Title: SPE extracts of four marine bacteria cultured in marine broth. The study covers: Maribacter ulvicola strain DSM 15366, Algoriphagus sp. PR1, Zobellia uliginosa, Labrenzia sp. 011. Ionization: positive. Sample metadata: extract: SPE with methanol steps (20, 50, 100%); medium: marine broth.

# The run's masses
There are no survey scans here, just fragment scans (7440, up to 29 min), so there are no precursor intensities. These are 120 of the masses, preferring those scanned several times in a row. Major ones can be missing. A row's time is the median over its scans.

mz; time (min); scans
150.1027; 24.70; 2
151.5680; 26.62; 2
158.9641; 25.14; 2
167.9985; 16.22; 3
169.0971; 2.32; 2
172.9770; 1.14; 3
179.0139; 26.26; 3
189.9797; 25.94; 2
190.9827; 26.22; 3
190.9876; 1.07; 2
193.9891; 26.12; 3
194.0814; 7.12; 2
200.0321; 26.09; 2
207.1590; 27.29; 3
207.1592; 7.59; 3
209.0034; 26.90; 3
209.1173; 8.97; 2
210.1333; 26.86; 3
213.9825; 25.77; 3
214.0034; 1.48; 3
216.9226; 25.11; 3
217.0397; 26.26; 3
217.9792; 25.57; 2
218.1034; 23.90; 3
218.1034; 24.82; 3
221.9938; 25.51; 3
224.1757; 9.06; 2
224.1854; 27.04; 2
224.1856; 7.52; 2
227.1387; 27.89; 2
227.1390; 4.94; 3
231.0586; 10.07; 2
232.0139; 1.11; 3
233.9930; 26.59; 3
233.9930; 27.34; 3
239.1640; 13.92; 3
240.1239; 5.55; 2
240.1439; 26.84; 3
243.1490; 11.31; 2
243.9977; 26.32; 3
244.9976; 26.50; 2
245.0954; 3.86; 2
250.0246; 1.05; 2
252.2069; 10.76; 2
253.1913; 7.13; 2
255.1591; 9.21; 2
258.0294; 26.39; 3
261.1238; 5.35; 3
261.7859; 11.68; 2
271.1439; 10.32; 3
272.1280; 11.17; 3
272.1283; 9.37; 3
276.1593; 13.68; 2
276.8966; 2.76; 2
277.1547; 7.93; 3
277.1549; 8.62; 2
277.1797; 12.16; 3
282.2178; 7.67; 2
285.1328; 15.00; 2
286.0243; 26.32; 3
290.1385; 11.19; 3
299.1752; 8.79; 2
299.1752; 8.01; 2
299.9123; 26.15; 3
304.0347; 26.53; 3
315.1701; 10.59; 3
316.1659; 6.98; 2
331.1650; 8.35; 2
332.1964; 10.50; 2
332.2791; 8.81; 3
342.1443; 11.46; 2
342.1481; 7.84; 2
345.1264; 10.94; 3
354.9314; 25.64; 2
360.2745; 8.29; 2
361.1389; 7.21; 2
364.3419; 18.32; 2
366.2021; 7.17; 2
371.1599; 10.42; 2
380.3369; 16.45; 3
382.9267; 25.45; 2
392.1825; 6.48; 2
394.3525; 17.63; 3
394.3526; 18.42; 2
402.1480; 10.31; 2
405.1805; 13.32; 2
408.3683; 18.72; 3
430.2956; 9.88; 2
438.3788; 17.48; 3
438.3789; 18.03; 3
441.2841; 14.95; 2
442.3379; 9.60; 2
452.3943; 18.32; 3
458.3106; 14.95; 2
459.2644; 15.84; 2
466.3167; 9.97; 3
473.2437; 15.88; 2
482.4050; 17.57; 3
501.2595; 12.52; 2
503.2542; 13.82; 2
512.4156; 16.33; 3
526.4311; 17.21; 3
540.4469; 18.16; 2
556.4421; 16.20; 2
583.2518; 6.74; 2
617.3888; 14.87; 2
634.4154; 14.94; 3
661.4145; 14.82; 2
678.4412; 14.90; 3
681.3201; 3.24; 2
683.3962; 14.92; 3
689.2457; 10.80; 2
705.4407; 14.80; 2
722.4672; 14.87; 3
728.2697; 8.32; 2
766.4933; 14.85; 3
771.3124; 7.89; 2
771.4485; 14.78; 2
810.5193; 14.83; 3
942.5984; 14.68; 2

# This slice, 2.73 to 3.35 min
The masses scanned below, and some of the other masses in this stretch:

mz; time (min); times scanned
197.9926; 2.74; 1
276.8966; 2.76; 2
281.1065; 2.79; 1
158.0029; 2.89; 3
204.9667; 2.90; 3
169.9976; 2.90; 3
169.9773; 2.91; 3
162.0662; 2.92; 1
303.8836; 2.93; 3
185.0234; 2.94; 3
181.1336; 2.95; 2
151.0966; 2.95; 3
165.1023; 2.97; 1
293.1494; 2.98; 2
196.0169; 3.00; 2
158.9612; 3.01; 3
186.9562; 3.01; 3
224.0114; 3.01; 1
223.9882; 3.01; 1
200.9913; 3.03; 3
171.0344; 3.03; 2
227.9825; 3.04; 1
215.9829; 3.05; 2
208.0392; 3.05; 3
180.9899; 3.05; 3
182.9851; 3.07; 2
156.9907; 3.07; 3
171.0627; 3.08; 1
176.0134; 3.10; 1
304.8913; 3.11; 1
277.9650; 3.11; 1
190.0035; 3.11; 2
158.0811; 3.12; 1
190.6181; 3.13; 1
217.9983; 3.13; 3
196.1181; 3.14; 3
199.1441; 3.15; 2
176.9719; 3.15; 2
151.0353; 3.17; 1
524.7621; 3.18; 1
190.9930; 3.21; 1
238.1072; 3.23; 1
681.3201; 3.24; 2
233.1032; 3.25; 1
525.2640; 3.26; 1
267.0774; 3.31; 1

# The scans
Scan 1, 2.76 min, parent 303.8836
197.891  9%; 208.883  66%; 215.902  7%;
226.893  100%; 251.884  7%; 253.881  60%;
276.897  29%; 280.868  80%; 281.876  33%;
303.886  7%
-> Reads as inorganic or metal-containing ion. (p = 0.80)

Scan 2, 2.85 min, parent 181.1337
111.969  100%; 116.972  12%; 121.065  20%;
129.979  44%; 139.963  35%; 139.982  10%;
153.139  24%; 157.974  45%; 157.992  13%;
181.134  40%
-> Mass differences fit CO to 153.139. Assigned ions: 153.139 C9H17N2+, 121.065 C8H9O+. Ion formula probably C10H17N2O+. Much of the strong signal is not assigned to this ion.

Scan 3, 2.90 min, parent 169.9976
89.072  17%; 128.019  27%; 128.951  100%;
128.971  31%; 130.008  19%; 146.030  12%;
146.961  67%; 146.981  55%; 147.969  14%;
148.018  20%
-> No confident match or formula.

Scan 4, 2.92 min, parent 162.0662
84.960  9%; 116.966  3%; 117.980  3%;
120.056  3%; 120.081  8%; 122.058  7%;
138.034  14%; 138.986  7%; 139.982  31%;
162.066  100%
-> Mass differences fit C2H2O to 120.056. Ion formula probably C8H8N3O+. This spectrum alone may not be enough to confirm it.

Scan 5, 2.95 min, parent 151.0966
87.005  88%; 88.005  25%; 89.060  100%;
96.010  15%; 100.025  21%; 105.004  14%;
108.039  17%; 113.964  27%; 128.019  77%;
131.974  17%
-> Ion formula C6H15O4+; adduct and structure open. May be an in-source fragment. Much of the strong signal is not assigned to this ion.

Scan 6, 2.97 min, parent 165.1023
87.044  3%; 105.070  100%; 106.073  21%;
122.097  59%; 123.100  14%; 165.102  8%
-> Assigned product ions: 122.097 C8H12N+, 105.070 C8H9+. Ion formula C9H13N2O+; adduct and structure open. (p = 1.00).
Possible structures for C9H12N2O [M+H]+ (probability):
Phenethylurea, NC(=O)NCCc1ccccc1, p=15%
none of these, p=85%

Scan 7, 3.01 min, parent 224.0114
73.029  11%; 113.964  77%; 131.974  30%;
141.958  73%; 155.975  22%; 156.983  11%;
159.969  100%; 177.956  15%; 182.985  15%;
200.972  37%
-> Reads as inorganic or metal-containing ion. (p = 0.80)

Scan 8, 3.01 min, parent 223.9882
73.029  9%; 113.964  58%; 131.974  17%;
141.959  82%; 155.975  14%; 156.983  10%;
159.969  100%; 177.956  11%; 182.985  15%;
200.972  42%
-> Reads as inorganic or metal-containing ion. (p = 0.80)

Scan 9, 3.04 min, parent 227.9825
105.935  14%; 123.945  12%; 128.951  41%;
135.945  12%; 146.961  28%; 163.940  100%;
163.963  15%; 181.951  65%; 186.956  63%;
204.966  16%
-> Reads as inorganic or metal-containing ion. (p = 0.80)

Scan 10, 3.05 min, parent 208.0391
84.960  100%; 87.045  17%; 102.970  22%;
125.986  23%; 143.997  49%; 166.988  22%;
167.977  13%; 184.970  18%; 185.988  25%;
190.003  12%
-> Reads as inorganic or metal-containing ion. (p = 0.80)

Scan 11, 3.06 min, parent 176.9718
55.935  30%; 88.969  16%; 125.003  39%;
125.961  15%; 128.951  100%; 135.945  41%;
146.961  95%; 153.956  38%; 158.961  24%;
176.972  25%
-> Reads as inorganic or metal-containing ion. (p = 0.80)

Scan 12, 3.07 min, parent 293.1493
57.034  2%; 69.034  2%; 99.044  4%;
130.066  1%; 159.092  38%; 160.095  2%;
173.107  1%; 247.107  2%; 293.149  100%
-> Ion formula probably C15H21N2O4+. (p = 0.56).
Possible structures for C15H20N2O4 [M+H]+ (probability):
ethyl 5-[bis(2-hydroxyethyl)amino]-1H-indole-3-carboxylate, CCOC(=O)c1c[nH]c2ccc(N(CCO)CCO)cc12, p=7%
7-ethoxy-7-oxo-6-(phenylhydrazinylidene)heptanoic acid, CCOC(=O)C(CCCCC(=O)O)=NNc1ccccc1, p=4%
ethyl 5-[bis(2-hydroxyethyl)amino]-1H-indole-2-carboxylate, CCOC(=O)c1cc2cc(N(CCO)CCO)ccc2[nH]1, p=3%
none of these, p=86%

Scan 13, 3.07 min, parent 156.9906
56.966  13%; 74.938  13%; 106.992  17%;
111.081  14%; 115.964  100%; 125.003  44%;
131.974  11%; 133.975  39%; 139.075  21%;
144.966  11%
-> No annotation.

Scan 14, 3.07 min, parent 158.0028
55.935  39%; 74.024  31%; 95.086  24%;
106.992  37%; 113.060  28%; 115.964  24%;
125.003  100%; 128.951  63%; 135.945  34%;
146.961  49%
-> Probably not a sample metabolite as such: iron adduct ion, FeC5H10O2+. (p = 0.97)

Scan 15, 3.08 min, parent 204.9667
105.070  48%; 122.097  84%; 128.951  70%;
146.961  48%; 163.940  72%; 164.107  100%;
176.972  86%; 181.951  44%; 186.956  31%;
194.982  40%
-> Probably not a sample metabolite as such: iron adduct ion, FeC4H7NO5+. (p = 0.95)

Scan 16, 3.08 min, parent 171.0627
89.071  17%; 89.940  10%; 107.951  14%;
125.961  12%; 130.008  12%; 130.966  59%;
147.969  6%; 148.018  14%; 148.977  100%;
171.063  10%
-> Ion formula probably C6H12NaO4+. This spectrum alone may not be enough to confirm it. Much of the strong signal is not assigned to this ion.

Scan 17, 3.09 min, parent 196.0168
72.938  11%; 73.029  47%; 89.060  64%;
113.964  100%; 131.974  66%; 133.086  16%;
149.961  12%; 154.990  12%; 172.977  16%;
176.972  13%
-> Probably not a sample metabolite as such: iron adduct ion, FeC6H10N3O+. (p = 0.90)

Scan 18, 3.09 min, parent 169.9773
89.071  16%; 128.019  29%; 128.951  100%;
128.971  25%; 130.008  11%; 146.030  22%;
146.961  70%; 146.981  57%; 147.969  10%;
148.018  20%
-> Probably not a sample metabolite as such: iron adduct ion, FeC4H6N2O2+. (p = 0.96)

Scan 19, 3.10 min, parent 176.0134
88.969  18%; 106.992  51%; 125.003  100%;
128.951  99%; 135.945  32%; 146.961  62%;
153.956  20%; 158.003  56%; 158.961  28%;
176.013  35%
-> Mass differences fit H2O to 158.003.

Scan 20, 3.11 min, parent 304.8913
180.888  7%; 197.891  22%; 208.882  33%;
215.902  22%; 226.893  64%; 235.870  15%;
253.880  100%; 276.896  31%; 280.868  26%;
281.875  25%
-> Reads as inorganic or metal-containing ion. (p = 0.80)

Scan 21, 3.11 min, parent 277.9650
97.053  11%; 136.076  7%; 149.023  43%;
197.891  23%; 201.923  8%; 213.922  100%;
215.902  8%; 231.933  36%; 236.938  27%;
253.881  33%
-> Reads as inorganic or metal-containing ion. (p = 0.80)

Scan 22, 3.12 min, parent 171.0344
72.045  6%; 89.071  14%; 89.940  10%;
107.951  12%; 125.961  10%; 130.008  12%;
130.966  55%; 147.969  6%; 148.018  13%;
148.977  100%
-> Unassigned.

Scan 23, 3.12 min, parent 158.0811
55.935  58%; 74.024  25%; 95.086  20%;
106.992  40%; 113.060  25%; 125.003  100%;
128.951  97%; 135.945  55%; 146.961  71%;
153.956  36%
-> Mass differences fit CH3NO to 113.060. Peaks explained: 113.060 C6H9O2+, 74.024 C2H4NO2+. Ion formula probably C7H12NO3+. Much of the strong signal is not assigned to this ion.

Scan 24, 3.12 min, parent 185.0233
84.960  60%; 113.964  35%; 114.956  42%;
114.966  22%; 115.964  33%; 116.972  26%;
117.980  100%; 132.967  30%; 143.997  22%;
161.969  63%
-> Reads as inorganic or metal-containing ion. (p = 0.80)

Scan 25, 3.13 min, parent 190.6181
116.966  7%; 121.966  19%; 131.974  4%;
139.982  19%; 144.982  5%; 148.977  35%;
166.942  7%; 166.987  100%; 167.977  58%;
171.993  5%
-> Reads as inorganic or metal-containing ion. (p = 0.65)

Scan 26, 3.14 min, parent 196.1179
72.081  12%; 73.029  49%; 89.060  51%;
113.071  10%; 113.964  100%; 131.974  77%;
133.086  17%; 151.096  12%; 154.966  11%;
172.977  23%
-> Mass differences fit CH3NO to 151.096. Fragment formulas: 133.086 C6H13O3+, 89.060 C4H9O2+, 73.029 C3H5O2+. Ion formula C7H18NO5+; adduct and structure open. Much of the strong signal is not assigned to this ion.

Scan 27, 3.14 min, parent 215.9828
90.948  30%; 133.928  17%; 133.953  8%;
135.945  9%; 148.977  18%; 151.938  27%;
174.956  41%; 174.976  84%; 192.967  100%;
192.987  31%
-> Reads as inorganic or metal-containing ion. (p = 0.80)

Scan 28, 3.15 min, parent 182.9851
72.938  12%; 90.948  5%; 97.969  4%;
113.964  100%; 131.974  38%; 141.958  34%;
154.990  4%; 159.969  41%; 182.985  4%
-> Reads as inorganic or metal-containing ion. (p = 0.80)

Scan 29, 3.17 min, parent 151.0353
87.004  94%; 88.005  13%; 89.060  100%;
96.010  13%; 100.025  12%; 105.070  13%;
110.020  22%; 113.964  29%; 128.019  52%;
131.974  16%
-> No annotation.

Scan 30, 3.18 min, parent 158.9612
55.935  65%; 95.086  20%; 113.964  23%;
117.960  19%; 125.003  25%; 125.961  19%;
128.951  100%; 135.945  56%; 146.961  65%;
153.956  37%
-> Reads as inorganic or metal-containing ion. (p = 0.80)

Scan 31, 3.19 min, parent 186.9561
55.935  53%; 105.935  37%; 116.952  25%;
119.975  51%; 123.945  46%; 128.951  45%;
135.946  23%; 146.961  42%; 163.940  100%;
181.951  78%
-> Reads as inorganic or metal-containing ion. (p = 0.65)

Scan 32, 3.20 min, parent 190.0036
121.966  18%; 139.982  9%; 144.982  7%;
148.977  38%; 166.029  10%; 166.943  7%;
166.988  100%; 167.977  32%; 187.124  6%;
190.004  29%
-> Reads as inorganic or metal-containing ion. (p = 0.80)

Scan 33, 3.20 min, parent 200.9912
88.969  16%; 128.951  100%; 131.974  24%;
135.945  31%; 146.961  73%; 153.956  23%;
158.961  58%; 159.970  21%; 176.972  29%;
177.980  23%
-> Reads as inorganic or metal-containing ion. (p = 0.80)

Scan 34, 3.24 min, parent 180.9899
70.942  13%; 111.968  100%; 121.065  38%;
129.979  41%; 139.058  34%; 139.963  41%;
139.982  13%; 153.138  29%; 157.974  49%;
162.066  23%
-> Reads as inorganic or metal-containing ion. (p = 0.80)

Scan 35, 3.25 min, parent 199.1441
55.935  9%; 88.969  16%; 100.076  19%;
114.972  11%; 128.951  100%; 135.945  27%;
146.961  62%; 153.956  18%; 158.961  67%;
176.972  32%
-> Reads as inorganic or metal-containing ion. (p = 0.80)

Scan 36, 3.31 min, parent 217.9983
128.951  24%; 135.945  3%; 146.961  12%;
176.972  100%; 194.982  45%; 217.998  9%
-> Reads as inorganic or metal-containing ion. (p = 0.80)

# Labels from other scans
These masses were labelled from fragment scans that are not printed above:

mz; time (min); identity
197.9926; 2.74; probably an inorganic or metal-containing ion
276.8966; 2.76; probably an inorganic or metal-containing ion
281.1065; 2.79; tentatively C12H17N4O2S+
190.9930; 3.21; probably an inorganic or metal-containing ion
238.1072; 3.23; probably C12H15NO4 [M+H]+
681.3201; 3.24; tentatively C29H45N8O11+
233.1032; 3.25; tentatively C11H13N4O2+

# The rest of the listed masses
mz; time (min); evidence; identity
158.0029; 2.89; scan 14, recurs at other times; probably an iron adduct ion (perhaps background, or a peak's tail)
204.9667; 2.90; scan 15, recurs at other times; probably an iron adduct ion (perhaps background, or a peak's tail)
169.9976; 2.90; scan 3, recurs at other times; unknown (perhaps background, or a peak's tail)
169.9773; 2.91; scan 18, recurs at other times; probably an iron adduct ion (perhaps background, or a peak's tail)
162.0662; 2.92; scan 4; tentatively C8H8N3O+
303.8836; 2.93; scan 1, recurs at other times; probably an inorganic or metal-containing ion (perhaps background, or a peak's tail)
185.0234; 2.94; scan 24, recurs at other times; probably an inorganic or metal-containing ion (perhaps background, or a peak's tail)
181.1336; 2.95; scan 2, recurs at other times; tentatively C10H17N2O+ (the spectrum may be mixed) (perhaps background, or a peak's tail)
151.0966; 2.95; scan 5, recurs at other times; probably C6H15O4+ (the spectrum may be mixed) (perhaps background, or a peak's tail)
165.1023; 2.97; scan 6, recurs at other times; C9H13N2O+ (perhaps background, or a peak's tail)
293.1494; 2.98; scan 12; tentatively C15H21N2O4+
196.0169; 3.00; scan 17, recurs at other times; probably an iron adduct ion (perhaps background, or a peak's tail)
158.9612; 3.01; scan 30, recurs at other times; probably an inorganic or metal-containing ion (perhaps background, or a peak's tail)
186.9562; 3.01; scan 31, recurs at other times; probably an inorganic or metal-containing ion (perhaps background, or a peak's tail)
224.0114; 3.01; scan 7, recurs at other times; probably an inorganic or metal-containing ion (perhaps background, or a peak's tail)
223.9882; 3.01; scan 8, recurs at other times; probably an inorganic or metal-containing ion (perhaps background, or a peak's tail)
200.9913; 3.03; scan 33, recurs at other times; probably an inorganic or metal-containing ion (perhaps background, or a peak's tail)
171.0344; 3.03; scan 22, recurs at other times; unknown (perhaps background, or a peak's tail)
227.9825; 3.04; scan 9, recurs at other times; probably an inorganic or metal-containing ion (perhaps background, or a peak's tail)
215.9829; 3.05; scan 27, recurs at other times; probably an inorganic or metal-containing ion (perhaps background, or a peak's tail)
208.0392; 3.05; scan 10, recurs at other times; probably an inorganic or metal-containing ion (perhaps background, or a peak's tail)
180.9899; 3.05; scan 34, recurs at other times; probably an inorganic or metal-containing ion (perhaps background, or a peak's tail)
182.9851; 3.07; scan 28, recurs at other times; probably an inorganic or metal-containing ion (perhaps background, or a peak's tail)
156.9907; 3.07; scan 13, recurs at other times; unknown (perhaps background, or a peak's tail)
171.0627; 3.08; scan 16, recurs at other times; tentatively C6H12NaO4+ (the spectrum may be mixed) (perhaps background, or a peak's tail)
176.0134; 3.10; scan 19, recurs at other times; unknown (perhaps background, or a peak's tail)
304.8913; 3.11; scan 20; probably an inorganic or metal-containing ion
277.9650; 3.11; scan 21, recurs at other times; probably an inorganic or metal-containing ion (perhaps background, or a peak's tail)
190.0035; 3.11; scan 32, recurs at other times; probably an inorganic or metal-containing ion (perhaps background, or a peak's tail)
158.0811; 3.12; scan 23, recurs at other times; tentatively C7H12NO3+ (the spectrum may be mixed) (perhaps background, or a peak's tail)
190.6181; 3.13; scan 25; probably an inorganic or metal-containing ion
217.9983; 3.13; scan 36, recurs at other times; probably an inorganic or metal-containing ion (perhaps background, or a peak's tail)
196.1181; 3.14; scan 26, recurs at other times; probably C7H18NO5+ (the spectrum may be mixed) (perhaps background, or a peak's tail)
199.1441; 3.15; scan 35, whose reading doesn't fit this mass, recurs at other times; unknown (perhaps background, or a peak's tail)
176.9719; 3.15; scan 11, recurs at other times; probably an inorganic or metal-containing ion (perhaps background, or a peak's tail)
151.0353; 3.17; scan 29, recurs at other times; unknown (perhaps background, or a peak's tail)
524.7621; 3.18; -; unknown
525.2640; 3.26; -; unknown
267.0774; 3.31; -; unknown